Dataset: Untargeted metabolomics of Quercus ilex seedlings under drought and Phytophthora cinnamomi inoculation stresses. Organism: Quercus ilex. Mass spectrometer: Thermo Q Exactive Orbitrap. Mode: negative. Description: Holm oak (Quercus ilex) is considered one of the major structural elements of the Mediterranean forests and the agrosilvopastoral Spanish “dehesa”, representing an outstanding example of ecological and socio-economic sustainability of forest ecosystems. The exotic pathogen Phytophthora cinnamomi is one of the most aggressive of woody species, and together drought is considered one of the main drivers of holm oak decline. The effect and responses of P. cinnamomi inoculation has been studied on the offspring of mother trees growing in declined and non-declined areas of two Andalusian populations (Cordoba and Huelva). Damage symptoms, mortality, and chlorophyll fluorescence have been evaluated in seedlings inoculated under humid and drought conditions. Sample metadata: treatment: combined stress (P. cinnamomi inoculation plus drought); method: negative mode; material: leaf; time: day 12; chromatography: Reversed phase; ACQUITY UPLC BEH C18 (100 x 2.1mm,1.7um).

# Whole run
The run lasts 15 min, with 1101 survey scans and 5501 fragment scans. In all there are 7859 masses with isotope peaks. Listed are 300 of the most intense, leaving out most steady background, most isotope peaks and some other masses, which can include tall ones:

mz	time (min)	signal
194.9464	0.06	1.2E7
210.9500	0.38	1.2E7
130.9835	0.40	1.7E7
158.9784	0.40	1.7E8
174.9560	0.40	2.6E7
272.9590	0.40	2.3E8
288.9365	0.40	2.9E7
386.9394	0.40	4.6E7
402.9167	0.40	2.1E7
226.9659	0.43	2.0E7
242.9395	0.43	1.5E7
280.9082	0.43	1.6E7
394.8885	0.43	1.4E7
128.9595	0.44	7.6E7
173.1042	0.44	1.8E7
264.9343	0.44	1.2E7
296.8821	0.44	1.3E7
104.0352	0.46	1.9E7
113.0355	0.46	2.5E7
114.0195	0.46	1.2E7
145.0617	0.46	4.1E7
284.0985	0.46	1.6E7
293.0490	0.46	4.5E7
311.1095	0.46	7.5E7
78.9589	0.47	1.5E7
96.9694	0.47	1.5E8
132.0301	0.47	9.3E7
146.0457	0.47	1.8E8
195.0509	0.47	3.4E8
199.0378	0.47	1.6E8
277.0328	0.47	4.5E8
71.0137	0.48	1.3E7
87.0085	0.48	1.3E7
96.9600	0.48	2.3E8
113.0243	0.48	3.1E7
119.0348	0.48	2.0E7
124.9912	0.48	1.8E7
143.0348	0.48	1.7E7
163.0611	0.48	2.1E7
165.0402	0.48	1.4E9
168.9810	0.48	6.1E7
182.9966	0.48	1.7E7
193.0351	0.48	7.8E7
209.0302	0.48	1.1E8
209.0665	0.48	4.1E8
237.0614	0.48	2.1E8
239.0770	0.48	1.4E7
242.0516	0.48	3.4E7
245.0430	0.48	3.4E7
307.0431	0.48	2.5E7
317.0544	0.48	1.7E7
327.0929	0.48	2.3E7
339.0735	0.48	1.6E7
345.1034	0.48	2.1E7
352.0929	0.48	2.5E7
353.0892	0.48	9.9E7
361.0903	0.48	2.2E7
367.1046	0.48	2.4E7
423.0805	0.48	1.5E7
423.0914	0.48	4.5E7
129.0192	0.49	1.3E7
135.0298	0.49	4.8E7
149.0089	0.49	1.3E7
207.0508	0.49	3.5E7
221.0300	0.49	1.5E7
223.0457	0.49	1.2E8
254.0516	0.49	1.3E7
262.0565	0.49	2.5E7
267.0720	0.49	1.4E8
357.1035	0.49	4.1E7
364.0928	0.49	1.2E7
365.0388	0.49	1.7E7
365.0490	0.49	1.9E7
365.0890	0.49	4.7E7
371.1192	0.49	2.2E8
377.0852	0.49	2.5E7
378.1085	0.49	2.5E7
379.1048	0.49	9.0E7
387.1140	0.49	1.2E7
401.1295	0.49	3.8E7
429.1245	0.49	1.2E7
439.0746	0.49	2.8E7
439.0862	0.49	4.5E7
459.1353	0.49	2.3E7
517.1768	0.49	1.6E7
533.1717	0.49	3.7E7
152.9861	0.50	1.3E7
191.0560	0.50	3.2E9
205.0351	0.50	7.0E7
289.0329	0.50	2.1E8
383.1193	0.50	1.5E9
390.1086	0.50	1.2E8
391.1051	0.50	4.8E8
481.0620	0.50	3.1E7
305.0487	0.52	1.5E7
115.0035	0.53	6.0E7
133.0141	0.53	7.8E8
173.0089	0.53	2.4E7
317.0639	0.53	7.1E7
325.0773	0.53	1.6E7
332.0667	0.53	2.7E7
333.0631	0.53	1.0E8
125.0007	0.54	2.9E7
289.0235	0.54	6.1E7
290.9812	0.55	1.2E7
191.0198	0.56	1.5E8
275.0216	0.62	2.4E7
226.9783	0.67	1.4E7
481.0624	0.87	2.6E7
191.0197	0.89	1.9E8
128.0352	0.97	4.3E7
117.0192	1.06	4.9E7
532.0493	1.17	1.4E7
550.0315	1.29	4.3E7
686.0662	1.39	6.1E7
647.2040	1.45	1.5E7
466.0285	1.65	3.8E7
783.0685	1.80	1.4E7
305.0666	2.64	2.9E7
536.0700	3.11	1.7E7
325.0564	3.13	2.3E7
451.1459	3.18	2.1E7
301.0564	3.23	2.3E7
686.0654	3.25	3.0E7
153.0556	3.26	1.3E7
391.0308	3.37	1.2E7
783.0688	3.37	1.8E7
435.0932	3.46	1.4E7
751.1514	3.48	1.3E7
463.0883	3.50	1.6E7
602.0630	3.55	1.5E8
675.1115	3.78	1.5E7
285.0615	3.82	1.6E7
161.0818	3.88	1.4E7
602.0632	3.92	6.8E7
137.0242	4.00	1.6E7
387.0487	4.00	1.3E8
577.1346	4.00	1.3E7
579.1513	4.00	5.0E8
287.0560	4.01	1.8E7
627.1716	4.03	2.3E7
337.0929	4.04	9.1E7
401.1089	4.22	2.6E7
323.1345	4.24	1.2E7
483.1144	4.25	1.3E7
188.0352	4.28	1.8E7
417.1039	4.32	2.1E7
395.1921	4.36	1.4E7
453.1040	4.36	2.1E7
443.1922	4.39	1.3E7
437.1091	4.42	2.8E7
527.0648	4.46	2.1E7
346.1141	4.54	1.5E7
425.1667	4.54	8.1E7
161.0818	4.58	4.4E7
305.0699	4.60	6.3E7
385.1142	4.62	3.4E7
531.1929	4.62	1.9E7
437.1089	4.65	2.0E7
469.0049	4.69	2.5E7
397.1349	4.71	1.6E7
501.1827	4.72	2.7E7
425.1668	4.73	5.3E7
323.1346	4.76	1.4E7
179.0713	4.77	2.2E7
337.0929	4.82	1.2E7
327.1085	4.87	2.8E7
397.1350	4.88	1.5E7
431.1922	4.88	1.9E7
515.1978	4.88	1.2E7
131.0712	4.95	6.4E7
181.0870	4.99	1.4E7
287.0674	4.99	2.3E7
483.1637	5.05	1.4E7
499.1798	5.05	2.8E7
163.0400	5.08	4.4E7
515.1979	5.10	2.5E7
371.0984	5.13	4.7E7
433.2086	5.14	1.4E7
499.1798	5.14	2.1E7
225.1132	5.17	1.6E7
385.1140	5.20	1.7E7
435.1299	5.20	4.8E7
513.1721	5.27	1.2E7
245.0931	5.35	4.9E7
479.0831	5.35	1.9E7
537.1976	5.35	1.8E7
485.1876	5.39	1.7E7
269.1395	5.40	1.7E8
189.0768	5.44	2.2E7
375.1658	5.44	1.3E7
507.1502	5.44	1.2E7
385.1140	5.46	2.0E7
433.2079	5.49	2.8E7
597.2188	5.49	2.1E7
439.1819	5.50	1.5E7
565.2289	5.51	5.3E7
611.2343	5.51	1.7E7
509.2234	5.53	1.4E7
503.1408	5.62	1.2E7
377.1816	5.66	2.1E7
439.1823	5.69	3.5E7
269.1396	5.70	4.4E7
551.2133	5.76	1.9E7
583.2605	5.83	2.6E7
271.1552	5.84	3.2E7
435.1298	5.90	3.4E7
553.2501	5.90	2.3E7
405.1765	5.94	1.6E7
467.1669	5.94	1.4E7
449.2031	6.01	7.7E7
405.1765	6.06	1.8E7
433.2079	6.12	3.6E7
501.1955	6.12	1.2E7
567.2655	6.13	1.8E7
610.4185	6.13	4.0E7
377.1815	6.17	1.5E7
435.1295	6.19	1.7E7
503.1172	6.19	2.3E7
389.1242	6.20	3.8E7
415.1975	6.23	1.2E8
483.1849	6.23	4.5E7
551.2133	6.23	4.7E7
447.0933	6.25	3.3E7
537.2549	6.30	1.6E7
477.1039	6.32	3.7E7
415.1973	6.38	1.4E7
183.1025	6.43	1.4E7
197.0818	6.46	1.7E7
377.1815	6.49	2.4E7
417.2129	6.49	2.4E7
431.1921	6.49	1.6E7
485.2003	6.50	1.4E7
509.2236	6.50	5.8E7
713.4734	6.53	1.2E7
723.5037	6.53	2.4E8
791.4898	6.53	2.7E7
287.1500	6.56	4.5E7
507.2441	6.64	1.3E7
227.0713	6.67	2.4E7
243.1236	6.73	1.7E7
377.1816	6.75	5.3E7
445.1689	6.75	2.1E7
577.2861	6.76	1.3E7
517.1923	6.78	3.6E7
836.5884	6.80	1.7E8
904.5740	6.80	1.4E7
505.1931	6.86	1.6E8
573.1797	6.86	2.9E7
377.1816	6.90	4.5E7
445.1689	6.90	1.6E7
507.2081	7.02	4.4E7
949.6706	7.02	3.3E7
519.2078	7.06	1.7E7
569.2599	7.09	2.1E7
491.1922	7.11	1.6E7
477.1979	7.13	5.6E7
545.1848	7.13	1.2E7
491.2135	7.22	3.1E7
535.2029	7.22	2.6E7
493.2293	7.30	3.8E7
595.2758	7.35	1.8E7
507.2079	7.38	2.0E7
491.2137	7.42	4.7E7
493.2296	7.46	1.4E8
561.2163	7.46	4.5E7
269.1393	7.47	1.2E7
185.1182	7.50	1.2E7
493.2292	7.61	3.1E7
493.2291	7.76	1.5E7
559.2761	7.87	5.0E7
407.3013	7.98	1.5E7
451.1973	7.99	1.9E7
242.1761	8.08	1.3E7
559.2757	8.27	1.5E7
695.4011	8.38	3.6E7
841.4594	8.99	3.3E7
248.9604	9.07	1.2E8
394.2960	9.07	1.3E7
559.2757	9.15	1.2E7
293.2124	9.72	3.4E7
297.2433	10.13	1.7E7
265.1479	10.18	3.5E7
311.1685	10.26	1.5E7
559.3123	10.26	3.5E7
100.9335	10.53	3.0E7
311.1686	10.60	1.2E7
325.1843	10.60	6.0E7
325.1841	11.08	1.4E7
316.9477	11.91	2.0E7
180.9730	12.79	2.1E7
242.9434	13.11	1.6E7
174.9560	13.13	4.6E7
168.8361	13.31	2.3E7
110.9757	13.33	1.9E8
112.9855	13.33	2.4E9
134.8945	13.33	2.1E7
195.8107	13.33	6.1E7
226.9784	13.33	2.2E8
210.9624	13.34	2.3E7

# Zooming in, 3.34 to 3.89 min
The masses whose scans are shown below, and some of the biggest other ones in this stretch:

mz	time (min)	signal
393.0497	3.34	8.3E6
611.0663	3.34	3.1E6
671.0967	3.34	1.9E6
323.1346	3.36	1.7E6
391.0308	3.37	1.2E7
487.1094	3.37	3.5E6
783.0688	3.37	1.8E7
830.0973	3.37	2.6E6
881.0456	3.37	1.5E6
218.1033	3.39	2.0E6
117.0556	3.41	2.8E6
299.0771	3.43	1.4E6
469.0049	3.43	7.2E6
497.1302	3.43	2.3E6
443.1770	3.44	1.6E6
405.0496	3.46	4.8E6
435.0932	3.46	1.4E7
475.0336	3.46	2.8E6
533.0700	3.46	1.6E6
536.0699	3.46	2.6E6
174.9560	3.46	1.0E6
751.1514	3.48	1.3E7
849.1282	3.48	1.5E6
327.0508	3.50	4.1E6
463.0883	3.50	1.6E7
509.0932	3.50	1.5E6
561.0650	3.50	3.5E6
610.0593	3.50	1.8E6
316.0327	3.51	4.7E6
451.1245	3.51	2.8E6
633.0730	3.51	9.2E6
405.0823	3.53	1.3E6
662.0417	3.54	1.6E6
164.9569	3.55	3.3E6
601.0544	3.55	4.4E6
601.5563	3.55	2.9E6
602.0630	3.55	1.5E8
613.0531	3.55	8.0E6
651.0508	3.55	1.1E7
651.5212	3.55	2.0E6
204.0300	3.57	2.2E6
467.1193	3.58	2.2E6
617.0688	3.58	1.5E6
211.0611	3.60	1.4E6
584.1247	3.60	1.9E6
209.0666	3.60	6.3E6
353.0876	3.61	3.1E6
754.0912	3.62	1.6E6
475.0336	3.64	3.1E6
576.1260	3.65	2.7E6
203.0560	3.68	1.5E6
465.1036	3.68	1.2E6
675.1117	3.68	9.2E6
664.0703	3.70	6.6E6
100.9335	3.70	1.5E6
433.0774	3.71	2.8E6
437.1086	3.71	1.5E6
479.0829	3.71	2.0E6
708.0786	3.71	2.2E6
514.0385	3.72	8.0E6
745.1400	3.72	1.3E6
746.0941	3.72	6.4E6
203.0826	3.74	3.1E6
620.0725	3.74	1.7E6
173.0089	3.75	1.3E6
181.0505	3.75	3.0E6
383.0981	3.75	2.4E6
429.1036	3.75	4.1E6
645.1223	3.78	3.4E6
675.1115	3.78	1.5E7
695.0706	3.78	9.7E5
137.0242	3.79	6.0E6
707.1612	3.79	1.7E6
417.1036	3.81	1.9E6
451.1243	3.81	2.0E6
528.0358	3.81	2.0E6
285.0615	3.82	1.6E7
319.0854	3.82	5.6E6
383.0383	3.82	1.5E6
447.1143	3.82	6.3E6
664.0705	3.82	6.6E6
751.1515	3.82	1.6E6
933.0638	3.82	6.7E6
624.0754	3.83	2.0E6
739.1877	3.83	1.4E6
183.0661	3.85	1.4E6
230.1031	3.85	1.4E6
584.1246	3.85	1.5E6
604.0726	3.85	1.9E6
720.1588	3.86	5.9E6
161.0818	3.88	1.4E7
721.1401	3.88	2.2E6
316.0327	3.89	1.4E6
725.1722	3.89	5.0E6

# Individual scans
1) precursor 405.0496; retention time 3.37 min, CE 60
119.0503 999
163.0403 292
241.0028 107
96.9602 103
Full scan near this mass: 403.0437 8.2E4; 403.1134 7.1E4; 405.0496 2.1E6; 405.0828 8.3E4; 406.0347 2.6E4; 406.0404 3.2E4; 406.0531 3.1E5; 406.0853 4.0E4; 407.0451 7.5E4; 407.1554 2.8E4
Ion C15H17O11S-, likely [M-H]- of C15H18O11S; structure open.
Structure candidates for C15H18O11S [M-H]-, most likely first:
6% O=C(O)C=Cc1ccc(OC2OC(CO)C(O)C(O)C2OS(=O)(=O)O)cc1 (in silico)
6% O=C(O)C=Cc1ccccc1OC1OC(CO)C(O)C(O)C1OS(=O)(=O)O (in silico)
5% O=C(C=Cc1ccc(O)cc1)OC1OC(CO)C(O)C(O)C1OS(=O)(=O)O
83% other
Annotated peaks:
96.9602: HO4S-
119.0503: C8H7O-
163.0403: C9H7O3-
241.0028: C6H9O8S-

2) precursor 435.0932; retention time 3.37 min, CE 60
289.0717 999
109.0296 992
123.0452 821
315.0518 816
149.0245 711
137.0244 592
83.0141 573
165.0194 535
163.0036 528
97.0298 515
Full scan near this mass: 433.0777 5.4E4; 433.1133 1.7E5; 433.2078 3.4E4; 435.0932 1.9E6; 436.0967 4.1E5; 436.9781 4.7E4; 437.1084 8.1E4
Ion C20H19O11-, likely [M-H]- of C20H20O11; structure open.
Annotated peaks:
83.0141: C4H3O2-
97.0298: C5H5O2-
109.0296: C6H5O2-
123.0452: C7H7O2-
137.0244: C7H5O3-
149.0245: C8H5O3-
165.0194: C8H5O4-
289.0717: C15H13O6-
315.0518: C16H11O7-

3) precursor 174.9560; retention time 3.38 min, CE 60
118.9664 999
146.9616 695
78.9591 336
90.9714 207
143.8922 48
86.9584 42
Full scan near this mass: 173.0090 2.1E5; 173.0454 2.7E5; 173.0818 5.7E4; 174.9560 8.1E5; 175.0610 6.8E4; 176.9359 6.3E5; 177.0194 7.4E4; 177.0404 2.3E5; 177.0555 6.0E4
Reads as inorganic or metal-containing ion.

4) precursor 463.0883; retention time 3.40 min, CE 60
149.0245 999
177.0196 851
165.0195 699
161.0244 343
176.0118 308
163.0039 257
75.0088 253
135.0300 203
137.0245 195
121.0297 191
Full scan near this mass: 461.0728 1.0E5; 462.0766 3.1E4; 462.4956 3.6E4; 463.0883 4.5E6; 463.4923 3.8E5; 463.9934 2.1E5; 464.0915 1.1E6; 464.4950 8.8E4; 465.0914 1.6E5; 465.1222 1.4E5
Ion C21H19O12-, likely [M-H]- of C21H20O12; structure open.
Annotated peaks:
75.0088: C2H3O3-
121.0297: C7H5O2-
135.0300: C4H7O5-
137.0245: C7H5O3-
149.0245: C8H5O3-
161.0244: C9H5O3-
165.0195: C8H5O4-
177.0196: C9H5O4-

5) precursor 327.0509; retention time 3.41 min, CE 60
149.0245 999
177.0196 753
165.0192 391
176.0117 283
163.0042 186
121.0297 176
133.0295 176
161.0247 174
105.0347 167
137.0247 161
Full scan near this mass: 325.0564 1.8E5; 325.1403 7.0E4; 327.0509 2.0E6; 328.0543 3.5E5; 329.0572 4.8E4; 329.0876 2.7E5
Ion formula C17H11O7-; adduct and structure open.
Annotated peaks:
105.0347: C7H5O-
121.0297: C7H5O2-
133.0295: C8H5O2-
137.0247: C7H5O3-
149.0245: C8H5O3-
161.0247: C9H5O3-
165.0192: C8H5O4-
177.0196: C9H5O4-

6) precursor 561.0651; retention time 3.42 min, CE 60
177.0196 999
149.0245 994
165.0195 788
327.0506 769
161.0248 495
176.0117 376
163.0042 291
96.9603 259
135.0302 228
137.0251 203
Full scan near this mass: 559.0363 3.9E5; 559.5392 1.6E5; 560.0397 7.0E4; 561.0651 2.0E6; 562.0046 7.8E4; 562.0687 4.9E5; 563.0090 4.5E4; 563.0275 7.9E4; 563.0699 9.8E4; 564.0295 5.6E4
No confident formula. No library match.

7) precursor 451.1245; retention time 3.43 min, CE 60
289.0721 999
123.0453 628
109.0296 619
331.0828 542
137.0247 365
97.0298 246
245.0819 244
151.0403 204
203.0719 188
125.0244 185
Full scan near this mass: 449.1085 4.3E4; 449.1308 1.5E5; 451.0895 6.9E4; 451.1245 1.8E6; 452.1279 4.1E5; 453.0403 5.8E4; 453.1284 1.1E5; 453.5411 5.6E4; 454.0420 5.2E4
[M-H]- of C21H24O11; a weak lead is Catechin 7-O-glucopyranoside, OCC1OC(Oc2cc(O)c3c(c2)OC(c2ccc(O)c(O)c2)C(O)C3)C(O)C(O)C1O or something close to it. Likely class: Flavonoids.
Structure candidates for C21H24O11 [M-H]-, most likely first:
38% Catechin 7-O-glucopyranoside, OCC1OC(Oc2cc(O)c3c(c2)OC(c2ccc(O)c(O)c2)C(O)C3)C(O)C(O)C1O
14% Catechin-5-O-glucoside, OCC1OC(Oc2cc(O)cc3c2CC(O)C(c2ccc(O)c(O)c2)O3)C(O)C(O)C1O
48% other
Annotated peaks:
97.0298: C5H5O2-
109.0296: C6H5O2-
123.0453: C7H7O2-
125.0244: C6H5O3-
137.0247: C7H5O3-
151.0403: C8H7O3-
203.0719: C12H11O3-
245.0819: C14H13O4-
289.0721: C15H13O6-
331.0828: C17H15O7-

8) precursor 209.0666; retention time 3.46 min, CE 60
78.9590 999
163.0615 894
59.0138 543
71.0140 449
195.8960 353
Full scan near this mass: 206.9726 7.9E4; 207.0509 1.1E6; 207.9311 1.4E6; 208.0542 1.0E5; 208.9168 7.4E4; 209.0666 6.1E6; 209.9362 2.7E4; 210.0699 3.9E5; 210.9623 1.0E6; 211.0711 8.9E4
Ion formula C7H13O7-; adduct and structure open. Likely class: Organooxygen compounds.
Annotated peaks:
59.0138: C2H3O2-
71.0140: C3H3O2-
163.0615: C6H11O5-

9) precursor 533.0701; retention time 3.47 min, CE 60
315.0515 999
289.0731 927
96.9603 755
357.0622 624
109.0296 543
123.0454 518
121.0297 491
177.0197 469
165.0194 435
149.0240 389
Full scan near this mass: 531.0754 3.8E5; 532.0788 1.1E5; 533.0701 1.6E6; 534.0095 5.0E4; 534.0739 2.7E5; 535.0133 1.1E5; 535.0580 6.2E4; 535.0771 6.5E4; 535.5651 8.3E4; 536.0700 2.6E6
Low-mass fragments fit 123.0454 C7H7O2-, 109.0296 C6H5O2-. No confident formula. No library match.

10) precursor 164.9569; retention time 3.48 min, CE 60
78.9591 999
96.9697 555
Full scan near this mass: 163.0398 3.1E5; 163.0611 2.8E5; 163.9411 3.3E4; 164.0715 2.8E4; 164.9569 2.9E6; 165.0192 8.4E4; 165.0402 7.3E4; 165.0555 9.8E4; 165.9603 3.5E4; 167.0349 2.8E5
[M+Na-2H]- of CH5O6P; a weak lead is dihydroxymethyl dihydrogen phosphate, O=P(O)(O)OC(O)O or something close to it. This ion alone may not settle the call.
Annotated peaks:
78.9591: O3P-
96.9697: H2O4P-

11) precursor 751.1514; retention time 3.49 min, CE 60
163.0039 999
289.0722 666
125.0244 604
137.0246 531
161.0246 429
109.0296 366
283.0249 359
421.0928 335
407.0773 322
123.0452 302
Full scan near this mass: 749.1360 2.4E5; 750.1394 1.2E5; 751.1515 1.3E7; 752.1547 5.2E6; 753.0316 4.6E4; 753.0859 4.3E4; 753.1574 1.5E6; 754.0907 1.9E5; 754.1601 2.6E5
Ion formula C36H31O18-; adduct and structure open. Likely class: Flavonoids.
Annotated peaks:
109.0296: C6H5O2-
123.0452: C7H7O2-
125.0244: C6H5O3-
137.0246: C7H5O3-
161.0246: C9H5O3-
289.0722: C15H13O6-
407.0773: C22H15O8-
421.0928: C23H17O8-

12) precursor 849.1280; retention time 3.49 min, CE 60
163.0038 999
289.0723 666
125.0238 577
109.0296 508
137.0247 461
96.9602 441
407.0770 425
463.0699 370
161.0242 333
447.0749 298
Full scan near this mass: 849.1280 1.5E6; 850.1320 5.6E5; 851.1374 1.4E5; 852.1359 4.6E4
Low-mass fragments fit 109.0296 C6H5O2-. No confident formula. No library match.

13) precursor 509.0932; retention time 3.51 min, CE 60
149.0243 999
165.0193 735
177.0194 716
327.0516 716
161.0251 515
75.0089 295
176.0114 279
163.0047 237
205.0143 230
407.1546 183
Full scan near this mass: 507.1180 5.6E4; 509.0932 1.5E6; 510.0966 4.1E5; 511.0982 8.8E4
Comes out with scan 4, and together they fit one molecule, C21H20O12, as [M-H]- there and [M+HCOO]- here. The ion is then C22H21O14-.
Annotated peaks:
75.0089: C2H3O3-
149.0243: C8H5O3-
161.0251: C9H5O3-
165.0193: C8H5O4-
177.0194: C9H5O4-
327.0516: C17H11O7-

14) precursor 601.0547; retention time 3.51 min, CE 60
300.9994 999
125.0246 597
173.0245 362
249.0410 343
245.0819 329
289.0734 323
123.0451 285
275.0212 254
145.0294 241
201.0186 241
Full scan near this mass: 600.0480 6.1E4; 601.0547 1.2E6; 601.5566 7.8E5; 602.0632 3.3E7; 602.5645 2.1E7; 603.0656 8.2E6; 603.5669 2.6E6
Reads as multiply charged ion. This ion alone may not settle the call.

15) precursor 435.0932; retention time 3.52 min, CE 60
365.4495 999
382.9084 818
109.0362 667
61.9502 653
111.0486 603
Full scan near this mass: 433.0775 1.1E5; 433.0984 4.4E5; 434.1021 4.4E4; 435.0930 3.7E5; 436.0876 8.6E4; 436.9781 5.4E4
Tentative composition C20H19O11-. Much of the strong signal is not assigned to this ion.

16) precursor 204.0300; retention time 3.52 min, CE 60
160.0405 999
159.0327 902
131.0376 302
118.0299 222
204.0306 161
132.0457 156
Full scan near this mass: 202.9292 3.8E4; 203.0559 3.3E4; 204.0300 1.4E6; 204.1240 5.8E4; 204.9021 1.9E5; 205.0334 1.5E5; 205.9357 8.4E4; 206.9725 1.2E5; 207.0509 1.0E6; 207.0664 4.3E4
Ion C10H6NO4-, likely [M-H]- of C10H7NO4; structure open.
Annotated peaks:
118.0299: C7H4NO-
131.0376: C8H5NO-•
132.0457: C8H6NO-
159.0327: C9H5NO2-•
160.0405: C9H6NO2-
204.0306: C10H6NO4- precursor

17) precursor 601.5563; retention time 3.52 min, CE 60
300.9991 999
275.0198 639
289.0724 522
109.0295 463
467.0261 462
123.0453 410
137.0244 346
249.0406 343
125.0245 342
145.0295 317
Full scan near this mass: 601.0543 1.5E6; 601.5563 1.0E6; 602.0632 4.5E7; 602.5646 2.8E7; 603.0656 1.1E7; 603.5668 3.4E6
Low-mass fragments fit 125.0245 C6H5O3-, 123.0453 C7H7O2-, 109.0295 C6H5O2-. No confident formula. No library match.

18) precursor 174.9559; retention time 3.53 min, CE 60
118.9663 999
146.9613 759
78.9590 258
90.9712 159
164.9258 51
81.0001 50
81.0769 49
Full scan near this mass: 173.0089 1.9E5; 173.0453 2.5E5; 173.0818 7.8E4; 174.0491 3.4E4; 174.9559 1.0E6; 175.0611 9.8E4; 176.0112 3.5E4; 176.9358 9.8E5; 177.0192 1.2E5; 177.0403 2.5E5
Reads as inorganic or metal-containing ion.

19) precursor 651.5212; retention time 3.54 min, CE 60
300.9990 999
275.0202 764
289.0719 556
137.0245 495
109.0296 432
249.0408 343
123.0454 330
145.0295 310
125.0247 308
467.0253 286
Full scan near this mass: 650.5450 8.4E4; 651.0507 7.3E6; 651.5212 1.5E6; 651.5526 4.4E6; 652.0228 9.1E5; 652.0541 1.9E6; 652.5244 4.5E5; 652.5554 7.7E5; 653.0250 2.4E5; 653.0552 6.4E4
Low-mass fragments fit 125.0247 C6H5O3-, 123.0454 C7H7O2-, 109.0296 C6H5O2-. No confident formula. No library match. The spectrum may be mixed.

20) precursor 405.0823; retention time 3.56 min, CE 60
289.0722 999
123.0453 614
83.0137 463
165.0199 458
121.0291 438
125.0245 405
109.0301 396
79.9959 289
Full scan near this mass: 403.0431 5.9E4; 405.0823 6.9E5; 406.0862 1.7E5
Tentative composition C19H17O10-.
Annotated peaks:
83.0137: C4H3O2-
109.0301: C6H5O2-
121.0291: C7H5O2-
123.0453: C7H7O2-
125.0245: C6H5O3-
165.0199: C8H5O4-
289.0722: C15H13O6-

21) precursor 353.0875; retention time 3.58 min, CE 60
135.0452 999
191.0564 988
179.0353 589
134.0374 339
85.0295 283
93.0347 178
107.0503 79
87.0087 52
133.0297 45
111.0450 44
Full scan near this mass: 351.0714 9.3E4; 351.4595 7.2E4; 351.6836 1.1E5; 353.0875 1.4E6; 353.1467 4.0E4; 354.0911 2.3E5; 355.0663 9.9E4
Level 2: Chlorogenic Acid | C16H18O9 | [M-H]- | O=C(C=Cc1ccc(O)c(O)c1)OC1CC(O)(C(=O)O)CC(O)C1O.
Annotated peaks:
85.0295: C4H5O2-
87.0087: C3H3O3-
93.0347: C6H5O-
107.0503: C7H7O-
111.0450: C6H7O2-
133.0297: C8H5O2-
134.0374: C8H6O2-•
135.0452: C8H7O2-
179.0353: C9H7O4- caffeate
191.0564: C7H11O6- quinate

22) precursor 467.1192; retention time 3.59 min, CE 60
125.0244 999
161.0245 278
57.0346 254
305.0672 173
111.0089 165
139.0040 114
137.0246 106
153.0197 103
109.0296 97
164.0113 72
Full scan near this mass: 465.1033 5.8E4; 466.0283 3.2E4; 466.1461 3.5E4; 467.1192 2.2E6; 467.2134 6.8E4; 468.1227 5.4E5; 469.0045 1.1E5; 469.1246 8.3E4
Ion C21H23O12-, likely [M-H]- of C21H24O12; structure open.
Structure candidates for C21H24O12 [M-H]-, most likely first:
10% OCC1OC(Oc2c(O)cc(O)c3c2OC(c2ccc(O)c(O)c2)C(O)C3)C(O)C(O)C1O
5% OCC1OC(Oc2c(O)cc3c(c2O)CC(O)C(c2ccc(O)c(O)c2)O3)C(O)C(O)C1O
85% other
Annotated peaks:
57.0346: C3H5O-
109.0296: C6H5O2-
111.0089: C5H3O3-
125.0244: C6H5O3-
137.0246: C7H5O3-
153.0197: C7H5O4-
161.0245: C9H5O3-
305.0672: C15H13O7-

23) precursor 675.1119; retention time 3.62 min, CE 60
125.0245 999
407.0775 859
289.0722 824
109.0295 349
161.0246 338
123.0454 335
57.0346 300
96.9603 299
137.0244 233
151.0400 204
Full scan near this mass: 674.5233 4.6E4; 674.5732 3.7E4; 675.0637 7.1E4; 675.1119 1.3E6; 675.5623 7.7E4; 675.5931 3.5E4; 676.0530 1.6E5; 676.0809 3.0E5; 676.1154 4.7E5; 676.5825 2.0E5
Low-mass fragments fit 125.0245 C6H5O3-, 123.0454 C7H7O2-, 109.0295 C6H5O2-, 57.0346 C3H5O-. No confident formula. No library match.

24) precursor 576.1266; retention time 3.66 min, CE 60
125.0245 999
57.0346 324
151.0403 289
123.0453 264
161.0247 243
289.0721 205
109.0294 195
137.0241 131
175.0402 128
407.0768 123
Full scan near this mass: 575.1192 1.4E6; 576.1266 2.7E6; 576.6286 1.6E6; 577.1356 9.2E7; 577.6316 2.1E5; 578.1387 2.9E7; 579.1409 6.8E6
Low-mass fragments fit 137.0241 C7H5O3-, 125.0245 C6H5O3-, 123.0453 C7H7O2-, 109.0294 C6H5O2-, 57.0346 C3H5O-. No confident formula. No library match.

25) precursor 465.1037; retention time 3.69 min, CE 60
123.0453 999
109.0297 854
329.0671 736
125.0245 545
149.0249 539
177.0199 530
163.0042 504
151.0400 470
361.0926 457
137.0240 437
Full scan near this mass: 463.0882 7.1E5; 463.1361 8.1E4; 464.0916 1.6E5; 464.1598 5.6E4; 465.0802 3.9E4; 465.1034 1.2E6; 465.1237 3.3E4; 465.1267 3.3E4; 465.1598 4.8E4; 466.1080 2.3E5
Ion formula C21H21O12-; adduct and structure open. Likely class: Flavonoids.
Annotated peaks:
109.0297: C6H5O2-
123.0453: C7H7O2-
125.0245: C6H5O3-
137.0240: C7H5O3-
149.0249: C8H5O3-
151.0400: C8H7O3-
177.0199: C9H5O4-
329.0671: C17H13O7-
361.0926: C18H17O8-

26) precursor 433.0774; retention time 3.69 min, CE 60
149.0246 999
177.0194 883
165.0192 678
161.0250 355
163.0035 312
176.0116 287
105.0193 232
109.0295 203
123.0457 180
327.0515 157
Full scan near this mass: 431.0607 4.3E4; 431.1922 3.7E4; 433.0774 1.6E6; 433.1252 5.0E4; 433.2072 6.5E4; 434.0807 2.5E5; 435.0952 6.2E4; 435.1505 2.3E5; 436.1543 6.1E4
Ion C20H17O11-, likely [M-H]- of C20H18O11; structure open.
Annotated peaks:
105.0193: C3H5O4-
109.0295: C6H5O2-
123.0457: C7H7O2-
149.0246: C8H5O3-
161.0250: C9H5O3-
165.0192: C8H5O4-
177.0194: C9H5O4-
327.0515: C17H11O7-

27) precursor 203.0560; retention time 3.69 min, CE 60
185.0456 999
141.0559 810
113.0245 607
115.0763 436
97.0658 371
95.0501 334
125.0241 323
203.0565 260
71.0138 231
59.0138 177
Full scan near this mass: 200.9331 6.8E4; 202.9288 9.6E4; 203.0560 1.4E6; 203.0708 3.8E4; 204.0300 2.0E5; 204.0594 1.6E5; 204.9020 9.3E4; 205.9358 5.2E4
Ion C8H11O6-, likely [M-H]- of C8H12O6; structure open.
Structure candidates for C8H12O6 [M-H]-, most likely first:
19% pentane-1,3,5-tricarboxylic acid, O=C(O)CCC(CCC(=O)O)C(=O)O
81% other
Annotated peaks:
59.0138: C2H3O2-
71.0138: C3H3O2-
95.0501: C6H7O-
97.0658: C6H9O-
113.0245: C5H5O3-
115.0763: C6H11O2-
125.0241: C6H5O3-
141.0559: C7H9O3-
185.0456: C8H9O5-
203.0565: C8H11O6- precursor

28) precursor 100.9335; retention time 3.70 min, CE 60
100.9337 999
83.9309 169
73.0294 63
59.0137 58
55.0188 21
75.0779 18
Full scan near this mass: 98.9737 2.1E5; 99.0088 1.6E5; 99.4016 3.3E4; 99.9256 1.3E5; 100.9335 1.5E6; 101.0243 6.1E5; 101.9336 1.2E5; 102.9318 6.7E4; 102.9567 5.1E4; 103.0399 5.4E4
No confident formula. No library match.

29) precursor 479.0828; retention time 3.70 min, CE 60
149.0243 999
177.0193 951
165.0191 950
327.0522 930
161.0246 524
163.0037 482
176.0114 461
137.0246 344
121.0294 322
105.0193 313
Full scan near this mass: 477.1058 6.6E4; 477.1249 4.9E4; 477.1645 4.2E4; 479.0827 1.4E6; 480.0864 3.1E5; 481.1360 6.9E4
Comes out with scan 26, and together they fit one molecule, C20H18O11, as [M-H]- there and [M+HCOO]- here. So this ion is probably C21H19O13-.
Annotated peaks:
105.0193: C3H5O4-
121.0294: C7H5O2-
137.0246: C7H5O3-
149.0243: C8H5O3-
161.0246: C9H5O3-
165.0191: C8H5O4-
177.0193: C9H5O4-
327.0522: C17H11O7-

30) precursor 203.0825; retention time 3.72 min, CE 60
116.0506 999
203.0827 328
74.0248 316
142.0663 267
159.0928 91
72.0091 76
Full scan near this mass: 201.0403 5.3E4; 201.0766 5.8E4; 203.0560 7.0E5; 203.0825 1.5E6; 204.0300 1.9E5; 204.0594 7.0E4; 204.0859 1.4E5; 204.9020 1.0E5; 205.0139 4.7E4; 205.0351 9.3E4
Putatively Tryptophan (C11H12N2O2, [M-H]-): NC(Cc1c[nH]c2ccccc12)C(=O)O. Belongs to Indoles and derivatives.
Annotated peaks:
72.0091: C2H2NO2-
74.0248: C2H4NO2- glycinate
116.0506: C8H6N-
142.0663: C10H8N-
159.0928: C10H11N2-
203.0827: C11H11N2O2- precursor

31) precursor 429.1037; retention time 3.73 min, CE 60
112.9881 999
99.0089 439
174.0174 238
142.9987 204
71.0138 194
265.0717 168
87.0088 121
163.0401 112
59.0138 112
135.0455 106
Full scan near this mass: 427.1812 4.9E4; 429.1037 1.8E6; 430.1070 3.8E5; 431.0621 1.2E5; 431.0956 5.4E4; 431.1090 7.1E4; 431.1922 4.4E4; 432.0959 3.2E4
Ion formula C18H21O12-; adduct and structure open.
Annotated peaks:
59.0138: C2H3O2-
71.0138: C3H3O2-
87.0088: C3H3O3-
99.0089: C4H3O3-
112.9881: C4HO4-
135.0455: C8H7O2-
142.9987: C5H3O5-
163.0401: C9H7O3-
174.0174: C6H6O6-•
265.0717: C13H13O6-

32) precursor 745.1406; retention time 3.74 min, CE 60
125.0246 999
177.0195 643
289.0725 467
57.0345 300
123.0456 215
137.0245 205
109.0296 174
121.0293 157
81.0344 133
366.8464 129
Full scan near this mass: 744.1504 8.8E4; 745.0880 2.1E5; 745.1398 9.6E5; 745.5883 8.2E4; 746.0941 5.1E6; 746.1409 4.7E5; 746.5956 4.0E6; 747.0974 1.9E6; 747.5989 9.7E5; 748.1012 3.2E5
Tentative composition C37H29O17-.
Annotated peaks:
57.0345: C3H5O-
81.0344: C5H5O-
109.0296: C6H5O2-
121.0293: C7H5O2-
123.0456: C7H7O2-
125.0246: C6H5O3-
137.0245: C7H5O3-
177.0195: C9H5O4-
289.0725: C15H13O6-

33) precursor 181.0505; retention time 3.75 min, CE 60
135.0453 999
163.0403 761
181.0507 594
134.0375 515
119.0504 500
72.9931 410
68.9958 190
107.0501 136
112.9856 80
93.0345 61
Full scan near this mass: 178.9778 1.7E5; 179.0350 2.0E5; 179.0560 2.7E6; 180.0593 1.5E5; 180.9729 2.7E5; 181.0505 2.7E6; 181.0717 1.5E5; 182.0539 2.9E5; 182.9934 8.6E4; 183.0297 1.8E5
Level 2: Hydroxyphenyllactic acid | C9H10O4 | [M-H]- | c1(O)ccc(CC(O)C(=O)O)cc1 Ambiguous: 4-Hydroxyphenyllactic acid (CC(O)(C(=O)O)c1ccc(O)cc1) fits too.
Annotated peaks:
72.9931: C2HO3-
93.0345: C6H5O-
107.0501: C7H7O-
119.0504: C8H7O-
134.0375: C8H6O2-•
135.0453: C8H7O2-
163.0403: C9H7O3-
181.0507: C9H9O4- precursor

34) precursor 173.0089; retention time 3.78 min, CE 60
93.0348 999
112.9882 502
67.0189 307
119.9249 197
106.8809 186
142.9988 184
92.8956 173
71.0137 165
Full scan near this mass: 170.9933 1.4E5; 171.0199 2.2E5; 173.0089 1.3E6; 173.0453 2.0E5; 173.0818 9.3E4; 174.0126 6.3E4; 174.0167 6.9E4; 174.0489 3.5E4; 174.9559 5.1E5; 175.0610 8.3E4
Tentative composition C6H5O6-.

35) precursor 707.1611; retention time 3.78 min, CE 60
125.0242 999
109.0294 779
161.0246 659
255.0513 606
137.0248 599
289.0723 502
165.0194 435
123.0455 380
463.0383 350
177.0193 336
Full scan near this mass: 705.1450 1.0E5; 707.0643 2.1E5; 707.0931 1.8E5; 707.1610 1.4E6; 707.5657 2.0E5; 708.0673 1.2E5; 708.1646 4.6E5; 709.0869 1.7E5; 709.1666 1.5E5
Ion formula C35H31O16-; adduct and structure open.
Annotated peaks:
109.0294: C6H5O2-
123.0455: C7H7O2-
125.0242: C6H5O3-
137.0248: C7H5O3-
161.0246: C9H5O3-
165.0194: C8H5O4-
177.0193: C9H5O4-
255.0513: C11H11O7-
289.0723: C15H13O6-
463.0383: C16H15O16-

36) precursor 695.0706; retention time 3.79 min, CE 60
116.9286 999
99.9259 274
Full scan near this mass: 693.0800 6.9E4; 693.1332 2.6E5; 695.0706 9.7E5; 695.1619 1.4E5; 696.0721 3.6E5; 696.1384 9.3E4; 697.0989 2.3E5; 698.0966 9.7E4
Reads as inorganic or metal-containing ion.

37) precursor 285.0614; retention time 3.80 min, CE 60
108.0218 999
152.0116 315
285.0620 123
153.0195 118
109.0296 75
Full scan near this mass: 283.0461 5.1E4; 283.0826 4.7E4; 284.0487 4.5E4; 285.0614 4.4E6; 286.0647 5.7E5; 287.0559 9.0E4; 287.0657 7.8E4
Ion formula C12H13O8-; adduct and structure open. Likely class: Organooxygen compounds.
Annotated peaks:
108.0218: C6H4O2-•
109.0296: C6H5O2-
152.0116: C7H4O4-•
153.0195: C7H5O4-
285.0620: C12H13O8- precursor

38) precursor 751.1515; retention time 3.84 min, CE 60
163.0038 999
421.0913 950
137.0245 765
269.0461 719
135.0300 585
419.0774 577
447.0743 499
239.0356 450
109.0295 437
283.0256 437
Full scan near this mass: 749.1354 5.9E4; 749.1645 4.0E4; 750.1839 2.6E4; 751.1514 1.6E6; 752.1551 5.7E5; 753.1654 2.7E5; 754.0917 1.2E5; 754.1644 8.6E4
Ion C36H31O18-, likely [M-H]- of C36H32O18; structure open.
Annotated peaks:
109.0295: C6H5O2-
135.0300: C4H7O5-
137.0245: C7H5O3-
269.0461: C15H9O5-
419.0774: C23H15O8-

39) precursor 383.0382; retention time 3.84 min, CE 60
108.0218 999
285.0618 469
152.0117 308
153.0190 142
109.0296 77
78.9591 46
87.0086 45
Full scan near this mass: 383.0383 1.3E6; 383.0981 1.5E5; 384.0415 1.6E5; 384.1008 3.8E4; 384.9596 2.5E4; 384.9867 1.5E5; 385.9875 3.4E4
Formula only (level 4): C12H17O12P, [M-H]-.
Annotated peaks:
78.9591: O3P-
87.0086: C3H3O3-
108.0218: C6H4O2-•
109.0296: C6H5O2-
152.0117: C7H4O4-•
153.0190: C7H5O4-
285.0618: C12H13O8-

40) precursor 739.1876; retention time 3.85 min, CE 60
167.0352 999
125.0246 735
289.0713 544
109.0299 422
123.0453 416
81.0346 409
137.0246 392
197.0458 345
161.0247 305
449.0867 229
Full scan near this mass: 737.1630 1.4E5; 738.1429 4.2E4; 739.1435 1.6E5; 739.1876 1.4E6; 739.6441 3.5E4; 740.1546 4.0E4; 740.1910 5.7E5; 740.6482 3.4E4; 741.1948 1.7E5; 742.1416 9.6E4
Tentative composition C36H35O17-. Likely class: Flavonoids.
Annotated peaks:
81.0346: C5H5O-
109.0299: C6H5O2-
123.0453: C7H7O2-
125.0246: C6H5O3-
137.0246: C7H5O3-
161.0247: C9H5O3-
167.0352: C8H7O4-
197.0458: C9H9O5-
289.0713: C15H13O6-

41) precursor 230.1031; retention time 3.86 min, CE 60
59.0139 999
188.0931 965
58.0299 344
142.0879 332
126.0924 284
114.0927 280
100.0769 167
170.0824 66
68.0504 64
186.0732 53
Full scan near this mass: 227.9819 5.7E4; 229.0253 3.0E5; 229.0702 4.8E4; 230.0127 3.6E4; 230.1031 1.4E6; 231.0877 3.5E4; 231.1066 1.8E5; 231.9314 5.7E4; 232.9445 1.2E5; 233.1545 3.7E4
Ion C10H16NO5-, likely [M-H]- of C10H17NO5; structure open. Likely class: Carboxylic acids and derivatives.
Annotated peaks:
58.0299: C2H4NO-
59.0139: C2H3O2-
68.0504: C4H6N-
100.0769: C5H10NO-
114.0927: C6H12NO-
126.0924: C7H12NO-
142.0879: C7H12NO2-
170.0824: C8H12NO3-
188.0931: C8H14NO4-

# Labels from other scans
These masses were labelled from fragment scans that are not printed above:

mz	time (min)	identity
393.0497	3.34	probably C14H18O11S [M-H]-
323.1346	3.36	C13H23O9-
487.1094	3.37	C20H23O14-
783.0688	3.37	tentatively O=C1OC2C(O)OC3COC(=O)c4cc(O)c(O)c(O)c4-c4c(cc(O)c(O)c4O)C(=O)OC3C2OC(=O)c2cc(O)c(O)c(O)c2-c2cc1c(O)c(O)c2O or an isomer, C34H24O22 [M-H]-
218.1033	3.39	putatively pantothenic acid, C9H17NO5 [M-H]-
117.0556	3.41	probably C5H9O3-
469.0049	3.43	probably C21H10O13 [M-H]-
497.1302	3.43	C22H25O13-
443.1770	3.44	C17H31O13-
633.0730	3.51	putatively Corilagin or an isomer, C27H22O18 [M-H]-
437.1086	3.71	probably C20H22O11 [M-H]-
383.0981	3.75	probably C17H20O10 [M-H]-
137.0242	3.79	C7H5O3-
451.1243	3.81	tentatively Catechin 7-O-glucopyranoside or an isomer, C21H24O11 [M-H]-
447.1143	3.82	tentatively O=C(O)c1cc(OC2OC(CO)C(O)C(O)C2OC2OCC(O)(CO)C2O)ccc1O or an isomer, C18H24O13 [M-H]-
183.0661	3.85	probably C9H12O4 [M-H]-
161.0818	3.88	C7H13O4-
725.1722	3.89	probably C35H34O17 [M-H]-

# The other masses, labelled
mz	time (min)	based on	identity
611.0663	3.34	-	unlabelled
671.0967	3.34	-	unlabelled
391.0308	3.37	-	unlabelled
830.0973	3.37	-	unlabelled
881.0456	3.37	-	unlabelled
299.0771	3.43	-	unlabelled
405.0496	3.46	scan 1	probably C15H18O11S [M-H]-
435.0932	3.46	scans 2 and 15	probably C20H20O11 [M-H]-
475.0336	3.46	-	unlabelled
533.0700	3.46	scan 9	unlabelled
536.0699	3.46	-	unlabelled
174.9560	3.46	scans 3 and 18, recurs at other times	probably an inorganic or metal-containing ion (perhaps background, or a peak's tail)
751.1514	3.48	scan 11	C36H31O18-
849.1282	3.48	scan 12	unlabelled
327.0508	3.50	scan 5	C17H11O7-
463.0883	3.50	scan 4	probably C21H20O12 [M-H]-
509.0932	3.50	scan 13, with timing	probably [M+HCOO]- of the molecule that gives 463.0883 (C21H20O12)
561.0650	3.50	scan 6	unlabelled
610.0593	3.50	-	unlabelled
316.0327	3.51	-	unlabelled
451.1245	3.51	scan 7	tentatively Catechin 7-O-glucopyranoside or an isomer, C21H24O11 [M-H]-
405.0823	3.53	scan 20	tentatively C19H17O10-
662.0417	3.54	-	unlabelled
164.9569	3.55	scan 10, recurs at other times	tentatively dihydroxymethyl dihydrogen phosphate or an isomer, CH5O6P [M+Na-2H]- (perhaps background, or a peak's tail)
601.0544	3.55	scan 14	probably a multiply charged ion
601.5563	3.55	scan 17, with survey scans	probably an isotope peak of 601.0544
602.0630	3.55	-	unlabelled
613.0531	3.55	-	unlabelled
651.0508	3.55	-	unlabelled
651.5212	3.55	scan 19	unlabelled
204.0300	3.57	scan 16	probably C10H7NO4 [M-H]-
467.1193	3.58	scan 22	probably C21H24O12 [M-H]-
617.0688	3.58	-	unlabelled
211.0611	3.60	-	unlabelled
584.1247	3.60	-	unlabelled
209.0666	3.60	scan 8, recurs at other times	C7H13O7- (perhaps background, or a peak's tail)
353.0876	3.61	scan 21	putatively Chlorogenic Acid, C16H18O9 [M-H]-
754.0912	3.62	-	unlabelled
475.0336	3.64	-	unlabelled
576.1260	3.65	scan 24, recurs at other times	unlabelled (perhaps background, or a peak's tail)
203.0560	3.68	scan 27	probably C8H12O6 [M-H]-
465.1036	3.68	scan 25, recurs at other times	C21H21O12- (perhaps background, or a peak's tail)
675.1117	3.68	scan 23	unlabelled
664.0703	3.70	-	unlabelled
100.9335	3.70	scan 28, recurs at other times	unlabelled (perhaps background, or a peak's tail)
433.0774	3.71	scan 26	probably C20H18O11 [M-H]-
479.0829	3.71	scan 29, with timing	probably [M+HCOO]- of the molecule that gives 433.0774 (C20H18O11)
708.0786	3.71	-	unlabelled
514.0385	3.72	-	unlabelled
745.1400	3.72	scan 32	tentatively C37H29O17-
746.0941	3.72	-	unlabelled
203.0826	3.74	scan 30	putatively Tryptophan, C11H12N2O2 [M-H]-
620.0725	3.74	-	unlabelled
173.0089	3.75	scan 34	tentatively C6H5O6-
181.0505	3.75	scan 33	putatively Hydroxyphenyllactic acid or an isomer, C9H10O4 [M-H]-
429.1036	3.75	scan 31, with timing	probably [M+HCOO]- of the molecule that gives 383.0981 (C17H20O10)
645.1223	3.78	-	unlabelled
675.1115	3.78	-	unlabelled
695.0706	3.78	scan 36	probably an inorganic or metal-containing ion
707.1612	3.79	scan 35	C35H31O16-
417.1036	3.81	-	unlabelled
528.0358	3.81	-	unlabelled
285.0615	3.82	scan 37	C12H13O8-
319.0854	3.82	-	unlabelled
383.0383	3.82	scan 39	probably C12H17O12P [M-H]-
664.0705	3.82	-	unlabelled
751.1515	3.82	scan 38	probably C36H32O18 [M-H]-
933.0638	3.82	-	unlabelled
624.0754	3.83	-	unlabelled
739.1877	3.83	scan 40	tentatively C36H35O17-
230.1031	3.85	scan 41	probably C10H17NO5 [M-H]-
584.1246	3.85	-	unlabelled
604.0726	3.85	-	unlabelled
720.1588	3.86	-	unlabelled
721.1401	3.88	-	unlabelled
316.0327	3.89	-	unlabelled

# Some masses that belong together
- At 3.50 min, 2 masses probably come from one molecule, C21H20O12: 463.0883 [M-H]- and 509.0932 [M+HCOO]-.
- At 3.71 min, 2 masses probably come from one molecule, C20H18O11: 433.0774 [M-H]- and 479.0829 [M+HCOO]-.
- At 3.75 min, 2 masses probably come from one molecule, C17H20O10: 383.0981 [M-H]- and 429.1036 [M+HCOO]-.